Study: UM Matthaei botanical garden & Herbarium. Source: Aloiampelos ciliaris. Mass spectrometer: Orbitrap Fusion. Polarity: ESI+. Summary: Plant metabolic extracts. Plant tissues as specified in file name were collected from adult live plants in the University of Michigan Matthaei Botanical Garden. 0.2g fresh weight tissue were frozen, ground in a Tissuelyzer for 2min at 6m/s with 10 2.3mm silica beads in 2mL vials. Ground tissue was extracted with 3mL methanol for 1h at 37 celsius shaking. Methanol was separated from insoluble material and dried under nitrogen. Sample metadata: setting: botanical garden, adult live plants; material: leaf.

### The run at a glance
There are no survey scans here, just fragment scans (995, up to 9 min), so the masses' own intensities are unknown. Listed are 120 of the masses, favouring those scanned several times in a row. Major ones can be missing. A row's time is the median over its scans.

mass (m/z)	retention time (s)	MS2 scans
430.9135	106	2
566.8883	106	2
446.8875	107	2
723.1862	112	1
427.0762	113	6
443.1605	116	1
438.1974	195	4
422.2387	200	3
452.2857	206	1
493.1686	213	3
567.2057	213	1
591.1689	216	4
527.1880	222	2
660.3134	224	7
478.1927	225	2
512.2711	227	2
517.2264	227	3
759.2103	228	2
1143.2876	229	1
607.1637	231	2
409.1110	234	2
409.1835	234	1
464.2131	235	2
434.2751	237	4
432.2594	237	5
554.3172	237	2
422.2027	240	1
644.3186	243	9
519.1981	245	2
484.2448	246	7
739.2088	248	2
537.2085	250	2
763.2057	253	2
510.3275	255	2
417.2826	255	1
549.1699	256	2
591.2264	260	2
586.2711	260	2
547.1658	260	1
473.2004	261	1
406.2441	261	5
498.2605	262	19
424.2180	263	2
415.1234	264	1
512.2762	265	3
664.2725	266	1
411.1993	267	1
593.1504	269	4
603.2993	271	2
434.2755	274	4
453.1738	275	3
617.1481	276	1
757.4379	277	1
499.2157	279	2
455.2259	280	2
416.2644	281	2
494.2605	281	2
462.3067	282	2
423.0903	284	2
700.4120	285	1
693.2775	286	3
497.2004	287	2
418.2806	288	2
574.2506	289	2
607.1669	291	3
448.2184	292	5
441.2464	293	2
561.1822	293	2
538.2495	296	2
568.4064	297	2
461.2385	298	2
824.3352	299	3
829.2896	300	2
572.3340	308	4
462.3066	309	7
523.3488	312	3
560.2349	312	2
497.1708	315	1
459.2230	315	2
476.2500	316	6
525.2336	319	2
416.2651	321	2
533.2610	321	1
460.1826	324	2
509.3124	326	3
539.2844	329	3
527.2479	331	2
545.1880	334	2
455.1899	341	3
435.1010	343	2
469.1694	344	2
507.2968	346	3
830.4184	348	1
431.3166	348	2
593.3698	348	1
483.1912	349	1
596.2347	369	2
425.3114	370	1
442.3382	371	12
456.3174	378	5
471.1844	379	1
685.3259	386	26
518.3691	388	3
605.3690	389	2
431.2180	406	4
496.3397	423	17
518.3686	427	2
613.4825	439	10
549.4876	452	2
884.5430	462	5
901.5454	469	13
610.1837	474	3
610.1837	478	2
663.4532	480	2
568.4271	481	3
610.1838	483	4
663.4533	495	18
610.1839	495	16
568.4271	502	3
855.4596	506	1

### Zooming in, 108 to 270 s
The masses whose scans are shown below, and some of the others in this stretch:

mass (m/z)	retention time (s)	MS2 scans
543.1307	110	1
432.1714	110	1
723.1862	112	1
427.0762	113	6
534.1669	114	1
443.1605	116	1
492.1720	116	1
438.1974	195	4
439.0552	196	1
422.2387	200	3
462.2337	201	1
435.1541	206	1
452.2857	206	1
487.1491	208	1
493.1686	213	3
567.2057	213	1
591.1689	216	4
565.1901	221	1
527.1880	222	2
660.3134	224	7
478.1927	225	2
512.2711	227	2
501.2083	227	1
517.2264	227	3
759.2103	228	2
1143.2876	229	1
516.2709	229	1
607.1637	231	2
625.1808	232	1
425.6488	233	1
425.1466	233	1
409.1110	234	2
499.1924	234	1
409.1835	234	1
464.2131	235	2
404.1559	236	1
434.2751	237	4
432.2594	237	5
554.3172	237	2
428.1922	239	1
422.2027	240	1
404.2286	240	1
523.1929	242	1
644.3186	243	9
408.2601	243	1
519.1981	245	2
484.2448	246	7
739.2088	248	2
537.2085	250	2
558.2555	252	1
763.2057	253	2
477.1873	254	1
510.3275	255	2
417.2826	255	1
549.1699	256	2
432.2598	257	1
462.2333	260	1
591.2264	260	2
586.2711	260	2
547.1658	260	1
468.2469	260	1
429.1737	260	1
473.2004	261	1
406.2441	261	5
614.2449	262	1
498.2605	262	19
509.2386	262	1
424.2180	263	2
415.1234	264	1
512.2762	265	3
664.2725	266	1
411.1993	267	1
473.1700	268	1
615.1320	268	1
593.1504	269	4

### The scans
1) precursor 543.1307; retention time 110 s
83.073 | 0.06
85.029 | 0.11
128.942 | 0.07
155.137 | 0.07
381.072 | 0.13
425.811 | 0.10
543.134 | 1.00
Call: Ion formula probably C18H32KO16+. A better scan would help confirm this.

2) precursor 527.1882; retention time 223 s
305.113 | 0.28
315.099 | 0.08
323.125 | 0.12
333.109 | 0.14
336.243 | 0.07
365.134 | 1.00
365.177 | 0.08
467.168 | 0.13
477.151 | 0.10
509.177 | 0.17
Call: Precursor loses H2O to 509.177, C2H4O2 to 467.168, C6H10O5 to 365.134. Formula candidates: C24H35N2O7S2+ 0.31.

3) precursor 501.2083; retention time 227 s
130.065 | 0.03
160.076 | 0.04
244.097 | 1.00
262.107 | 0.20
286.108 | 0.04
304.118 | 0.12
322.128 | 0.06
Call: Formula candidates: C22H33N2O11+ 0.55. Assuming C22H33N2O11+: fragment formulas: 322.128 C16H20NO6+, 304.118 C16H18NO5+, 262.107 C14H16NO4+, 244.097 C14H14NO3+, 160.076 C10H10NO+.

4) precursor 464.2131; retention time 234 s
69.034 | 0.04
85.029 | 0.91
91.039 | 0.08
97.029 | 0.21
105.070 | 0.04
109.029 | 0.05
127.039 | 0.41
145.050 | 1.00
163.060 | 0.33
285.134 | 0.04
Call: C20H34NO11+; most likely C20H30O11 as [M+NH4]+. No structure assigned.
Structure candidates for C20H30O11 [M+NH4]+, most likely first:
- OCC1OC(OCC2OC(OCCc3ccccc3)C(O)C(O)C2O)C(O)C(O)C1O 13%
- Phenethyl sophoroside, OCC1OC(OC2C(OCCc3ccccc3)OC(CO)C(O)C2O)C(O)C(O)C1O 7%
- something else 80%
Assigned peaks:
- 85.029: C4H5O2+
- 91.039: C3H7O3+
- 97.029: C5H5O2+
- 105.070: C8H9+
- 109.029: C6H5O2+
- 127.039: C6H7O3+
- 145.050: C6H9O4+
- 163.060: C6H11O5+
- 285.134: C14H21O6+

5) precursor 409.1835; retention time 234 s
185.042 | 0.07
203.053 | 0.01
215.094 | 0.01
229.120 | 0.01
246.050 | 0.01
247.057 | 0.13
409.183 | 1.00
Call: Ion formula probably C19H30NaO8+.
Assigned peaks:
- 185.042: C6H10NaO5+
- 203.053: C6H12NaO6+
- 229.120: C13H18NaO2+
- 247.057: C11H12NaO5+
- 409.183: C19H30NaO8+ precursor

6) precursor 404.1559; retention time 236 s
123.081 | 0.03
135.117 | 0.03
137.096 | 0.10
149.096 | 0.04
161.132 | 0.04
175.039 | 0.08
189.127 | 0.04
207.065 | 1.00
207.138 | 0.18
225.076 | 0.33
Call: C17H26NO10+; most likely C17H22O10 as [M+NH4]+. No structure assigned. Likely class: Organooxygen compounds.
Structure candidates for C17H22O10 [M+NH4]+, most likely first:
- Sinapic acid O-glucoside, COc1cc(C=CC(=O)O)cc(OC)c1OC1OC(CO)C(O)C(O)C1O 44%
- Sinapoylhexoside, COc1cc(C=CC(=O)OC2OC(CO)C(O)C(O)C2O)cc(OC)c1O 40%
- something else 16%
Assigned peaks:
- 137.096: C9H13O+
- 175.039: C10H7O3+
- 189.127: C13H17O+
- 207.065: C11H11O4+
- 207.138: C13H19O2+
- 225.076: C11H13O5+

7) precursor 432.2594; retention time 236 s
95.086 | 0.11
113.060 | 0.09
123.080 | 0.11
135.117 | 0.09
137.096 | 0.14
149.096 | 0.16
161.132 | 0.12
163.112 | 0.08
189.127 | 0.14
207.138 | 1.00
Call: C21H38NO8+; most likely C21H34O8 as [M+NH4]+. No structure assigned.
Assigned peaks:
- 95.086: C7H11+
- 113.060: C6H9O2+
- 123.080: C8H11O+
- 135.117: C10H15+
- 137.096: C9H13O+
- 149.096: C10H13O+
- 161.132: C12H17+
- 163.112: C11H15O+
- 189.127: C13H17O+
- 207.138: C13H19O2+

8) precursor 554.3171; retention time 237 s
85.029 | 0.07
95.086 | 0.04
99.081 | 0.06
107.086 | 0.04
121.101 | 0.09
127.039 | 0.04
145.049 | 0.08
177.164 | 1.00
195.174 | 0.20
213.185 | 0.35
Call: C25H48NO12+; most likely C25H44O12 as [M+NH4]+. No structure assigned.
Assigned peaks:
- 85.029: C4H5O2+
- 99.081: C6H11O+
- 121.101: C9H13+
- 145.049: C6H9O4+
- 177.164: C13H21+
- 195.174: C13H23O+
- 213.185: C13H25O2+

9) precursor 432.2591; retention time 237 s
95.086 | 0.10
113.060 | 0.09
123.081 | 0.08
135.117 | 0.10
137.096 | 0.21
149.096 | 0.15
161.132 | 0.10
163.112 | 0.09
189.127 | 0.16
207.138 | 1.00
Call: C21H38NO8+; most likely C21H34O8 as [M+NH4]+. No structure assigned.
Assigned peaks:
- 95.086: C7H11+
- 113.060: C6H9O2+
- 123.081: C8H11O+
- 135.117: C10H15+
- 137.096: C9H13O+
- 149.096: C10H13O+
- 161.132: C12H17+
- 163.112: C11H15O+
- 189.127: C13H17O+
- 207.138: C13H19O2+

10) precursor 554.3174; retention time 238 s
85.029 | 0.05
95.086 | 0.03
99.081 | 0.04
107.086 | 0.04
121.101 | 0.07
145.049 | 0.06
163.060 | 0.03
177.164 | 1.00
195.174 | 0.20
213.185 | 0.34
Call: C25H48NO12+; most likely C25H44O12 as [M+NH4]+. No structure assigned.
Assigned peaks:
- 85.029: C4H5O2+
- 121.101: C9H13+
- 145.049: C6H9O4+
- 177.164: C13H21+
- 195.174: C13H23O+
- 213.185: C13H25O2+

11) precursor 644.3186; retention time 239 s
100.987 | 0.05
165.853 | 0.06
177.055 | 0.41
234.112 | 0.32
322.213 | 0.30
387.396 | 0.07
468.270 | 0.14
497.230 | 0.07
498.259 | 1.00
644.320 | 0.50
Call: C33H46N3O10+; most likely C33H45N3O10 as [M+H]+. No structure assigned.
Structure candidates for C33H45N3O10 [M+H]+, most likely first:
- COc1cc(C=CC(=O)NCCCCNCCCNC(=O)C=Cc2ccc(OC3OC(C)C(O)C(O)C3O)c(OC)c2)ccc1O (in silico) 7%
- COc1cc(C=CC(=O)NCCCNCCCCNC(=O)C=Cc2ccc(OC3OC(C)C(O)C(O)C3O)c(OC)c2)ccc1O (in silico) 6%
- something else 87%
Assigned peaks:
- 100.987: C3HO4+
- 177.055: C10H9O3+
- 234.112: C13H16NO3+
- 322.213: C17H28N3O3+
- 468.270: C23H38N3O7+
- 497.230: C27H33N2O7+
- 498.259: C27H36N3O6+
- 644.320: C33H46N3O10+ precursor

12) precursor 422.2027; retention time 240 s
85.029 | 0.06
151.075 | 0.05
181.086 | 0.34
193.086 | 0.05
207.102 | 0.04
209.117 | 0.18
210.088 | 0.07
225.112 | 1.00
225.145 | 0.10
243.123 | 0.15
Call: C18H32NO10+; most likely C18H28O10 as [M+NH4]+. No structure assigned.
Assigned peaks:
- 85.029: C4H5O2+
- 151.075: C9H11O2+
- 181.086: C10H13O3+
- 193.086: C11H13O3+
- 207.102: C12H15O3+
- 209.117: C12H17O3+
- 225.112: C12H17O4+
- 243.123: C12H19O5+

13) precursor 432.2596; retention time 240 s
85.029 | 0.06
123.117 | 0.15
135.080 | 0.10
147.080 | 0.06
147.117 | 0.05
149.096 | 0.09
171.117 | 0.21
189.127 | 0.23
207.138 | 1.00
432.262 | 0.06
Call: C21H38NO8+; most likely C21H34O8 as [M+NH4]+. No structure assigned.
Assigned peaks:
- 85.029: C4H5O2+
- 123.117: C9H15+
- 135.080: C9H11O+
- 147.080: C10H11O+
- 147.117: C11H15+
- 149.096: C10H13O+
- 171.117: C13H15+
- 189.127: C13H17O+
- 207.138: C13H19O2+
- 432.262: C21H38NO8+ precursor

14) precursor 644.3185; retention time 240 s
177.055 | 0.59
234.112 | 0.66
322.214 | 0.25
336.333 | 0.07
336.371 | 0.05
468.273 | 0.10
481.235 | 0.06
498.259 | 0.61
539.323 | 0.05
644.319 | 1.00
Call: C33H46N3O10+; most likely C33H45N3O10 as [M+H]+. No structure assigned.
Structure candidates for C33H45N3O10 [M+H]+, most likely first:
- COc1cc(C=CC(=O)NCCCCNCCCNC(=O)C=Cc2ccc(OC3OC(C)C(O)C(O)C3O)c(OC)c2)ccc1O (in silico) 7%
- COc1cc(C=CC(=O)NCCCNCCCCNC(=O)C=Cc2ccc(OC3OC(C)C(O)C(O)C3O)c(OC)c2)ccc1O (in silico) 6%
- something else 87%
Assigned peaks:
- 177.055: C10H9O3+
- 234.112: C13H16NO3+
- 322.214: C17H28N3O3+
- 481.235: C27H33N2O6+
- 498.259: C27H36N3O6+
- 644.319: C33H46N3O10+ precursor

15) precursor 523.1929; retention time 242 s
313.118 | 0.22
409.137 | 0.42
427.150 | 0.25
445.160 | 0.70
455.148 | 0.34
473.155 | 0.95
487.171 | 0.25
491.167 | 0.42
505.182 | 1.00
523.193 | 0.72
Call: Precursor loses H2O to 505.182, CH4O to 491.167, 2 H2O to 487.171. Formula candidates: C24H31N2O11+ 0.77. The first would be C24H30N2O11 as [M+H]+. Assuming C24H31N2O11+: fragments: 505.182 C24H29N2O10+, 491.167 C23H27N2O10+, 487.171 C24H27N2O9+, 473.155 C23H25N2O9+, 445.160 C22H25N2O8+, 427.150 C22H23N2O7+, 313.118 C17H17N2O4+.

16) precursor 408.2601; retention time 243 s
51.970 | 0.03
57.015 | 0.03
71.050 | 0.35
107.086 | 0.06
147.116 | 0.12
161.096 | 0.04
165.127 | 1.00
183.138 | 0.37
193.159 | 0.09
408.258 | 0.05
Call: C19H38NO8+; most likely C19H34O8 as [M+NH4]+. No structure assigned. A better scan would help confirm this.
Assigned peaks:
- 71.050: C4H7O+
- 107.086: C8H11+
- 147.116: C11H15+
- 165.127: C11H17O+
- 183.138: C11H19O2+
- 193.159: C13H21O+
- 408.258: C19H38NO8+ precursor

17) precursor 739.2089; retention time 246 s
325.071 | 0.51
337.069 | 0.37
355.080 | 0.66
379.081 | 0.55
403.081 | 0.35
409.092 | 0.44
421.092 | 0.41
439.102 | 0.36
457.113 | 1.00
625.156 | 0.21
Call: [M+H]+ of C33H38O19; a weak lead is CC(O)(CC(=O)O)CC(=O)OCC1OC(c2c(O)c(C3OC(CO)C(O)C(O)C3O)c(O)c3c(=O)cc(-c4ccc(O)cc4)oc23)C(O)C(O)C1O or something close to it.
Structure candidates for C33H38O19 [M+H]+, most likely first:
- CC(O)(CC(=O)O)CC(=O)OCC1OC(c2c(O)c(C3OC(CO)C(O)C(O)C3O)c(O)c3c(=O)cc(-c4ccc(O)cc4)oc23)C(O)C(O)C1O 26%
- CC(O)(CC(=O)O)CC(=O)OCC1OC(c2c(O)c(C3OC(CO)C(O)C(O)C3O)c3oc(-c4ccc(O)cc4)cc(=O)c3c2O)C(O)C(O)C1O 12%
- something else 62%
Assigned peaks:
- 325.071: C18H13O6+
- 355.080: C19H15O7+
- 379.081: C21H15O7+
- 403.081: C23H15O7+
- 409.092: C22H17O8+
- 421.092: C23H17O8+
- 439.102: C23H19O9+
- 457.113: C23H21O10+
- 625.156: C31H29O14+

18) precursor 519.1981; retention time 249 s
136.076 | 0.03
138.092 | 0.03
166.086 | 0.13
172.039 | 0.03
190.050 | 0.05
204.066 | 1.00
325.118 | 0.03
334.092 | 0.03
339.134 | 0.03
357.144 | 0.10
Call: Ion formula probably C25H31N2O10+. Another ion of the same compound would help confirm this.
Assigned peaks:
- 166.086: C9H12NO2+
- 190.050: C10H8NO3+
- 204.066: C11H10NO3+
- 357.144: C19H21N2O5+

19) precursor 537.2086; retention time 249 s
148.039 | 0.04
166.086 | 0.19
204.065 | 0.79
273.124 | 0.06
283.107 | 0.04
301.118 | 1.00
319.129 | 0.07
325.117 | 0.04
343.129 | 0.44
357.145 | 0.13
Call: C25H33N2O11+; most likely C25H32N2O11 as [M+H]+. No structure assigned.
Assigned peaks:
- 148.039: C8H6NO2+
- 166.086: C9H12NO2+
- 204.065: C11H10NO3+
- 273.124: C15H17N2O3+
- 283.107: C16H15N2O3+
- 301.118: C16H17N2O4+
- 319.129: C16H19N2O5+
- 325.117: C18H17N2O4+
- 343.129: C18H19N2O5+
- 357.145: C19H21N2O5+

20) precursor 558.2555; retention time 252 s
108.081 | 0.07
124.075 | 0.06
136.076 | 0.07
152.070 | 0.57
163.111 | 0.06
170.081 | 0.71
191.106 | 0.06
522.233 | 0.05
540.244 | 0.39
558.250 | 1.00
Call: Precursor loses H2O to 540.244. By mass alone: 170.081 C8H12NO3+, 136.076 C8H10NO+, 108.081 C7H10N+.

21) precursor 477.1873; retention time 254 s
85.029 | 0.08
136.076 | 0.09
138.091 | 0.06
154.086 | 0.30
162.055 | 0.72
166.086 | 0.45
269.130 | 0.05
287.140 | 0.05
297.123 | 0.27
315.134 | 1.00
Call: Precursor loses C6H10O5 to 315.134, C6H12O6 to 297.123. Formula candidates: C23H29N2O9+ 0.59. The first would be C23H28N2O9 as [M+H]+. Assuming C23H29N2O9+: assigned product ions: 315.134 C17H19N2O4+, 297.123 C17H17N2O3+, 287.140 C16H19N2O3+, 269.130 C16H17N2O2+, 166.086 C9H12NO2+, 162.055 C9H8NO2+, 154.086 C8H12NO2+, 138.091 C8H12NO+, 136.076 C8H10NO+, 85.029 C4H5O2+.

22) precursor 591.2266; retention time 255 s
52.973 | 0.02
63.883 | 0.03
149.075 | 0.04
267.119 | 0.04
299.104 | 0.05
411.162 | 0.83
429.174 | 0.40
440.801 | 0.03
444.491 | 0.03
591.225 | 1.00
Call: Ion formula probably C24H40NaO15+.
Assigned peaks:
- 411.162: C18H28NaO9+
- 429.174: C18H30NaO10+
- 591.225: C24H40NaO15+ precursor

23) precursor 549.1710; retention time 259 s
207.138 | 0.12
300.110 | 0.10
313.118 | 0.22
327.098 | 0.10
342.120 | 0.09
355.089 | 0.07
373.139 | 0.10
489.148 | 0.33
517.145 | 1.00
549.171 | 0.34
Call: Precursor loses CH4O to 517.145, C2H4O2 to 489.148, C6H8O6 to 373.139.

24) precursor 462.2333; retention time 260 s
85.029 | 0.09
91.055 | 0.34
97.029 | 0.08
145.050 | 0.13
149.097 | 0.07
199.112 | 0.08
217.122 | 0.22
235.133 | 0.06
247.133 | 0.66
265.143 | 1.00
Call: Ion formula probably C21H36NO10+. Another ion of the same compound would help confirm this.
Assigned peaks:
- 85.029: C4H5O2+
- 91.055: C7H7+
- 97.029: C5H5O2+
- 145.050: C6H9O4+
- 149.097: C10H13O+
- 199.112: C14H15O+
- 217.122: C14H17O2+
- 235.133: C14H19O3+
- 247.133: C15H19O3+
- 265.143: C15H21O4+

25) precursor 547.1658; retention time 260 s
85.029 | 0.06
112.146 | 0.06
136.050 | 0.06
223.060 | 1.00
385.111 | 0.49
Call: Ion formula probably C23H31O15+.
Assigned peaks:
- 85.029: C4H5O2+
- 223.060: C11H11O5+

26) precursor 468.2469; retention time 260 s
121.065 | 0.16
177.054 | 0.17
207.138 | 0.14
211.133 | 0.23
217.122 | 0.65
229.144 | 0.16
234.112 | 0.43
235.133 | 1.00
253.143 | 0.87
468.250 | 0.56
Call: By mass alone: 121.065 C8H9O+.

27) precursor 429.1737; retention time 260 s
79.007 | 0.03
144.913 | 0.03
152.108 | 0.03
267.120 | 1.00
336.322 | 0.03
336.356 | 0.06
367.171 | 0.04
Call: Ion formula probably C18H30NaO10+.
Assigned peaks:
- 267.120: C12H20NaO5+

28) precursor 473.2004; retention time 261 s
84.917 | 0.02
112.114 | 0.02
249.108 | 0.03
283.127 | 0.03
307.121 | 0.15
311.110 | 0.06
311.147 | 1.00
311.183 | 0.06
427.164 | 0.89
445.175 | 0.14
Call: C20H34NaO11+; most likely C20H34O11 as [M+Na]+. No structure assigned.

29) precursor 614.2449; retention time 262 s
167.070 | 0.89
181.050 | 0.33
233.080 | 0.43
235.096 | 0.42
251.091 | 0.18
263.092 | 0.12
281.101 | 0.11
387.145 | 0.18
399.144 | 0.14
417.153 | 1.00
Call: [M+NH4]+ of C28H36O14; a weak lead is COc1cc(C(=O)C2COC(c3cc(OC)c(OC4OC(CO)C(O)C(O)C4O)c(OC)c3)C2CO)cc(OC)c1O or something close to it. Likely class: Lignan glycosides.
Assigned peaks:
- 167.070: C9H11O3+
- 181.050: C9H9O4+
- 233.080: C13H13O4+
- 235.096: C13H15O4+
- 251.091: C13H15O5+
- 263.092: C14H15O5+
- 281.101: C14H17O6+
- 387.145: C21H23O7+
- 417.153: C22H25O8+

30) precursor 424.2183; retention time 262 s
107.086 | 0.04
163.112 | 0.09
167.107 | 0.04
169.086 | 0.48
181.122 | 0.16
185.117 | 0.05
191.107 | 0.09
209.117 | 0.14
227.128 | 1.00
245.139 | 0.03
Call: The ion is C18H34NO10+.
Assigned peaks:
- 163.112: C11H15O+
- 167.107: C10H15O2+
- 169.086: C9H13O3+
- 181.122: C11H17O2+
- 185.117: C10H17O3+
- 191.107: C12H15O2+
- 209.117: C12H17O3+
- 227.128: C12H19O4+

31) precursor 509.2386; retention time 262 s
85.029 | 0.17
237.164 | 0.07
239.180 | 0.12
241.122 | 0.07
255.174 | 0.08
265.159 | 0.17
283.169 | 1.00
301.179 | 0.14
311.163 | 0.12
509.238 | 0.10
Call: Ion formula probably C26H37O10+.
Assigned peaks:
- 85.029: C4H5O2+
- 237.164: C18H21+
- 239.180: C18H23+
- 241.122: C16H17O2+
- 255.174: C18H23O+
- 265.159: C19H21O+
- 283.169: C19H23O2+
- 301.179: C19H25O3+
- 509.238: C26H37O10+ precursor

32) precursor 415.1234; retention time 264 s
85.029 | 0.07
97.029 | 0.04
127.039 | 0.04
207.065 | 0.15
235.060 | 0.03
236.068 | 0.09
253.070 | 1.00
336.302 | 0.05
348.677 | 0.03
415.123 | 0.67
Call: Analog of Prim-O-glucosylcimifugin (COc1c2c(cc3oc(COC4OC(CO)C(O)C(O)C4O)cc(=O)c13)OC(C(C)(C)O)C2); mass difference -54.0470, -C4H6. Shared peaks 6, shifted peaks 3. So [M+H]+ of C18H22O11. The scaffold is a hypothesis.
Assigned peaks:
- 85.029: C4H5O2+
- 97.029: C5H5O2+
- 127.039: C6H7O3+
- 207.065: C11H11O4+
- 235.060: C12H11O5+
- 253.070: C12H13O6+
- 415.123: C18H23O11+ precursor

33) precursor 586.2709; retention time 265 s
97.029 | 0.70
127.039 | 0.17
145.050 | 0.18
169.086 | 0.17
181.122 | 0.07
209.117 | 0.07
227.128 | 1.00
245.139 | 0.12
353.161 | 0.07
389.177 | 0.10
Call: Ion formula probably C24H44NO15+.
Assigned peaks:
- 97.029: C5H5O2+
- 127.039: C6H7O3+
- 145.050: C6H9O4+
- 169.086: C9H13O3+
- 181.122: C11H17O2+
- 209.117: C12H17O3+
- 227.128: C12H19O4+
- 245.139: C12H21O5+

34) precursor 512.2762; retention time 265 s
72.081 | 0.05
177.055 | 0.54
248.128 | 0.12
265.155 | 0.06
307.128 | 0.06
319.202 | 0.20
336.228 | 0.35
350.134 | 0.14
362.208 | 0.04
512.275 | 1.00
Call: C28H38N3O6+; most likely C28H37N3O6 as [M+H]+. No structure assigned. Likely class: Cinnamic acids and derivatives.
Structure candidates for C28H37N3O6 [M+H]+, most likely first:
- COc1cc(C=CC(=O)NCCCCNCCCCNC(=O)C=Cc2ccc(O)c(OC)c2)ccc1O (in silico) 9%
- COc1cc(C=CC(=O)NCCCCN(CCCCN)C(=O)C=Cc2ccc(O)c(OC)c2)ccc1O (in silico) 6%
- something else 85%
Assigned peaks:
- 72.081: C4H10N+
- 177.055: C10H9O3+
- 248.128: C14H18NO3+
- 265.155: C14H21N2O3+
- 307.128: C15H19N2O5+
- 319.202: C18H27N2O3+
- 336.228: C18H30N3O3+
- 350.134: C16H20N3O6+
- 362.208: C19H28N3O4+
- 512.275: C28H38N3O6+ precursor

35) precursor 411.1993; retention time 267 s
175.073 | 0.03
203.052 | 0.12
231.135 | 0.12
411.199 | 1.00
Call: C19H32NaO8+; most likely C19H32O8 as [M+Na]+. No structure assigned.
Assigned peaks:
- 175.073: C9H12NaO2+
- 203.052: C6H12NaO6+
- 231.135: C13H20NaO2+
- 411.199: C19H32NaO8+ precursor

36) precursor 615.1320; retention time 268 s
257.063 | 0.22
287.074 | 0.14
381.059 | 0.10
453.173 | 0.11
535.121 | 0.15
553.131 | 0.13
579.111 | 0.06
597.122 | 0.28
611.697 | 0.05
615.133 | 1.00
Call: The ion is C27H28NaO15+.
Structure candidates for C27H28O15 [M+Na]+, most likely first:
- CC(O)(CC(=O)O)CC(=O)OCC1OC(c2c(O)cc(O)c3c(=O)cc(-c4ccc(O)c(O)c4)oc23)C(O)C(O)C1O 11%
- something else 89%
Assigned peaks:
- 257.063: C9H14NaO7+
- 287.074: C10H16NaO8+
- 381.059: C18H14NaO8+
- 535.121: C26H24NaO11+ (loss of CH4O4)
- 553.131: C26H26NaO12+ (loss of CH2O3)
- 597.122: C27H26NaO14+ (loss of H2O)
- 615.133: C27H28NaO15+ precursor

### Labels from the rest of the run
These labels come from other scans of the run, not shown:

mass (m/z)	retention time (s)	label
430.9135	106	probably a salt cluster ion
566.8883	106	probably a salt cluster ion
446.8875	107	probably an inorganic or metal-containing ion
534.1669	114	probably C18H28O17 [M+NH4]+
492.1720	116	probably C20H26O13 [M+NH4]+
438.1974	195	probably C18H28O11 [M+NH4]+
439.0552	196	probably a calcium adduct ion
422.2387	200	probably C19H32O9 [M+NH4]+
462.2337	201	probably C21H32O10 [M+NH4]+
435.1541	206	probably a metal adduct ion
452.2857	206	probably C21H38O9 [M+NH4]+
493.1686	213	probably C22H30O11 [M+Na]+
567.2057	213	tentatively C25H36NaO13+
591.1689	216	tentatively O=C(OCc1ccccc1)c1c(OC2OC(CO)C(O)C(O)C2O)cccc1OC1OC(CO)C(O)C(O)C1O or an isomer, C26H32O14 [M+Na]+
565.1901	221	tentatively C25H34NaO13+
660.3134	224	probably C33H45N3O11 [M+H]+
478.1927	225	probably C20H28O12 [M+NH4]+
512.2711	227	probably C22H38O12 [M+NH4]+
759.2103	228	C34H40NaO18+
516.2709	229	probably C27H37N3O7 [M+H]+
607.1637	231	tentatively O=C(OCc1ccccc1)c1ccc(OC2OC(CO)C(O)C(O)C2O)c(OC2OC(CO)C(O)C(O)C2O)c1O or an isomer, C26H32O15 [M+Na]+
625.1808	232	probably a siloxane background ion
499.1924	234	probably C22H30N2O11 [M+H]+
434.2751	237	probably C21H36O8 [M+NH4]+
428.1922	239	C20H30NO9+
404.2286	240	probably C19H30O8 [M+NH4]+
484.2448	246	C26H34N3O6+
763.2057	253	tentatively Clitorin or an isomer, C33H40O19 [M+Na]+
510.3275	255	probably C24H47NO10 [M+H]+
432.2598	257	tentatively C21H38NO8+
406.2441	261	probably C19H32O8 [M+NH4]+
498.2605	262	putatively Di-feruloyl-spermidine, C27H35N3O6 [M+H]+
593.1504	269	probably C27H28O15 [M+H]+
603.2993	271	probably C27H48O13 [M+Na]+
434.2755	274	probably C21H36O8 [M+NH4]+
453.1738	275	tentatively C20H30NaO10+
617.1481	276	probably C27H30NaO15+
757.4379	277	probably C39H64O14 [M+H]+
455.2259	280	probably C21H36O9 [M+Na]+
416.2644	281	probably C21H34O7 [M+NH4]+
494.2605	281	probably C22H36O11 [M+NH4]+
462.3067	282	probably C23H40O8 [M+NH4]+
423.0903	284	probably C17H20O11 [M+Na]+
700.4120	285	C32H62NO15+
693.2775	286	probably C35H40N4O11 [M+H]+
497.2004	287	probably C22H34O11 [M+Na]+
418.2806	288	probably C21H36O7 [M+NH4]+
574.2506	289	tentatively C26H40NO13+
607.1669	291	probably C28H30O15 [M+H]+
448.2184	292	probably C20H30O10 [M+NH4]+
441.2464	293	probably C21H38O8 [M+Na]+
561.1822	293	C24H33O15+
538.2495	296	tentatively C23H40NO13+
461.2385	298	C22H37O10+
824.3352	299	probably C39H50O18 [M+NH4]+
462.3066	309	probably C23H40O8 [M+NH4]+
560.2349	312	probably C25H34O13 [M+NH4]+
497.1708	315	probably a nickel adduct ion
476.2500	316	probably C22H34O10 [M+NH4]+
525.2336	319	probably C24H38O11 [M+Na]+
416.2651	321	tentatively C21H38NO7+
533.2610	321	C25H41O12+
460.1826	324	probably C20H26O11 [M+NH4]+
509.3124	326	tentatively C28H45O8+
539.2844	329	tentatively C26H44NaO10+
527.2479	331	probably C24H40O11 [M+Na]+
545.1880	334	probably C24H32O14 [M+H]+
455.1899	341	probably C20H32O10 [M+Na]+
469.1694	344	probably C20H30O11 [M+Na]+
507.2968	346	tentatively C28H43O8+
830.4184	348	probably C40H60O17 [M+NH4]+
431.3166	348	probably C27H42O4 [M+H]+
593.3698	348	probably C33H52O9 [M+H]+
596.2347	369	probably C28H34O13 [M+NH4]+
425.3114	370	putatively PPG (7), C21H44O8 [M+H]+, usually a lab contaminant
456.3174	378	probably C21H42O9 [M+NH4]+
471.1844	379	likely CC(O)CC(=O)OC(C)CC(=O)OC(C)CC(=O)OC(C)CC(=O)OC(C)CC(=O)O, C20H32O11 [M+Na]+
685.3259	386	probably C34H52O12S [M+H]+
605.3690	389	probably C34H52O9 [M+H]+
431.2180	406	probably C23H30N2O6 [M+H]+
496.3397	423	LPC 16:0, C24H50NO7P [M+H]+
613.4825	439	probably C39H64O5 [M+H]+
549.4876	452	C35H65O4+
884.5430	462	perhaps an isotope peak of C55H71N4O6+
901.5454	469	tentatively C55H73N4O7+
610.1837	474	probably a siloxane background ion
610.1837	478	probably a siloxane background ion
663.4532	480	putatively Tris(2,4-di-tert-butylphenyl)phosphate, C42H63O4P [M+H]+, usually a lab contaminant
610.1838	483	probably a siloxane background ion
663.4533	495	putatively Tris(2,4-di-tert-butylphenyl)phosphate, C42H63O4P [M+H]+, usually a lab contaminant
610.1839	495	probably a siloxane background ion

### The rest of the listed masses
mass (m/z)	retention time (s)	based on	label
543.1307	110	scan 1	tentatively C18H32KO16+
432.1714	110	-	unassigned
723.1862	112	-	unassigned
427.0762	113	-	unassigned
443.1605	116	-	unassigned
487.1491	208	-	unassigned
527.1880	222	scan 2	unassigned
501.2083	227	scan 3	unassigned
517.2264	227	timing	probably [M+Na]+ of the molecule that gives 512.2711 (C22H38O12)
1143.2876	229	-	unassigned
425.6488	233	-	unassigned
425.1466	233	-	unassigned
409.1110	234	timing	probably [M+Na]+ of the molecule that gives 404.1559 (C17H22O10)
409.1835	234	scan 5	tentatively C19H30NaO8+
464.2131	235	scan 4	probably C20H30O11 [M+NH4]+
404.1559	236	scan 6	probably C17H22O10 [M+NH4]+
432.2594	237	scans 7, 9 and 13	probably C21H34O8 [M+NH4]+
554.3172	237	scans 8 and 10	probably C25H44O12 [M+NH4]+
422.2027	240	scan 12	probably C18H28O10 [M+NH4]+
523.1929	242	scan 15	unassigned
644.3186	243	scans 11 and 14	probably C33H45N3O10 [M+H]+
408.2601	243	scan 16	probably C19H34O8 [M+NH4]+
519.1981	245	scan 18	tentatively C25H31N2O10+
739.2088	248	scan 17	tentatively CC(O)(CC(=O)O)CC(=O)OCC1OC(c2c(O)c(C3OC(CO)C(O)C(O)C3O)c(O)c3c(=O)cc(-c4ccc(O)cc4)oc23)C(O)C(O)C1O or an isomer, C33H38O19 [M+H]+
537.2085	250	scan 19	probably C25H32N2O11 [M+H]+
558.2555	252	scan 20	unassigned
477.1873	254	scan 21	unassigned
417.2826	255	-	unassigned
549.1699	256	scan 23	unassigned
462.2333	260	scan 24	tentatively C21H36NO10+
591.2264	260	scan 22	tentatively C24H40NaO15+
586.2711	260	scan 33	tentatively C24H44NO15+
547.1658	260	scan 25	tentatively C23H31O15+
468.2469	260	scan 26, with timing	probably [M+NH4]+ of the molecule that gives 473.2004 (C20H34O11)
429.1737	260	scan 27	tentatively C18H30NaO10+
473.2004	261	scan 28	probably C20H34O11 [M+Na]+
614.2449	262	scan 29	tentatively COc1cc(C(=O)C2COC(c3cc(OC)c(OC4OC(CO)C(O)C(O)C4O)c(OC)c3)C2CO)cc(OC)c1O or an isomer, C28H36O14 [M+NH4]+
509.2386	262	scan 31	tentatively C26H37O10+
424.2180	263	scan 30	C18H34NO10+
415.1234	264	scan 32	probably C18H22O11 [M+H]+
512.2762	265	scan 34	probably C28H37N3O6 [M+H]+
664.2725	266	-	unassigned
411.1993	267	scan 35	probably C19H32O8 [M+Na]+
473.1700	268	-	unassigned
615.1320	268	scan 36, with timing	probably [M+Na]+ of the molecule that gives 593.1504 (C27H28O15)
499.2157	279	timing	probably [M+Na]+ of the molecule that gives 494.2605 (C22H36O11)
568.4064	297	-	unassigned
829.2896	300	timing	probably [M+Na]+ of the molecule that gives 824.3352 (C39H50O18)
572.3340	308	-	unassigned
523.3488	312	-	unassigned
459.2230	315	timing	probably [M+H]+ of the molecule that gives 476.2500 (C22H34O10)
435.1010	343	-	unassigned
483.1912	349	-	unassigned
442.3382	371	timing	probably [M+NH4]+ of the molecule that gives 425.3114 (putatively PPG (7)), usually a lab contaminant
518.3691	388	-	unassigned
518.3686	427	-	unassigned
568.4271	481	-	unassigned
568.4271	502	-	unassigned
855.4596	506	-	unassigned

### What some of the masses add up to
- At 227 s, 2 masses probably come from one molecule, C22H38O12: 512.2711 [M+NH4]+ and 517.2264 [M+Na]+.
- At 236 s, 2 masses probably come from one molecule, C17H22O10: 404.1559 [M+NH4]+ and 409.1110 [M+Na]+.
- At 261 s, 2 masses probably come from one molecule, C20H34O11: 473.2004 [M+Na]+ and 468.2469 [M+NH4]+.
- At 269 s, 2 masses probably come from one molecule, C27H28O15: 593.1504 [M+H]+ and 615.1320 [M+Na]+.
- At 281 s, 2 masses probably come from one molecule, C22H36O11: 494.2605 [M+NH4]+ and 499.2157 [M+Na]+.
- At 299 s, 2 masses probably come from one molecule, C39H50O18: 824.3352 [M+NH4]+ and 829.2896 [M+Na]+.
- At 316 s, 2 masses probably come from one molecule, C22H34O10: 476.2500 [M+NH4]+ and 459.2230 [M+H]+.
- At 370 s, 2 masses probably come from one molecule, putatively PPG (7) (C21H44O8), usually a lab contaminant: 425.3114 [M+H]+ and 442.3382 [M+NH4]+.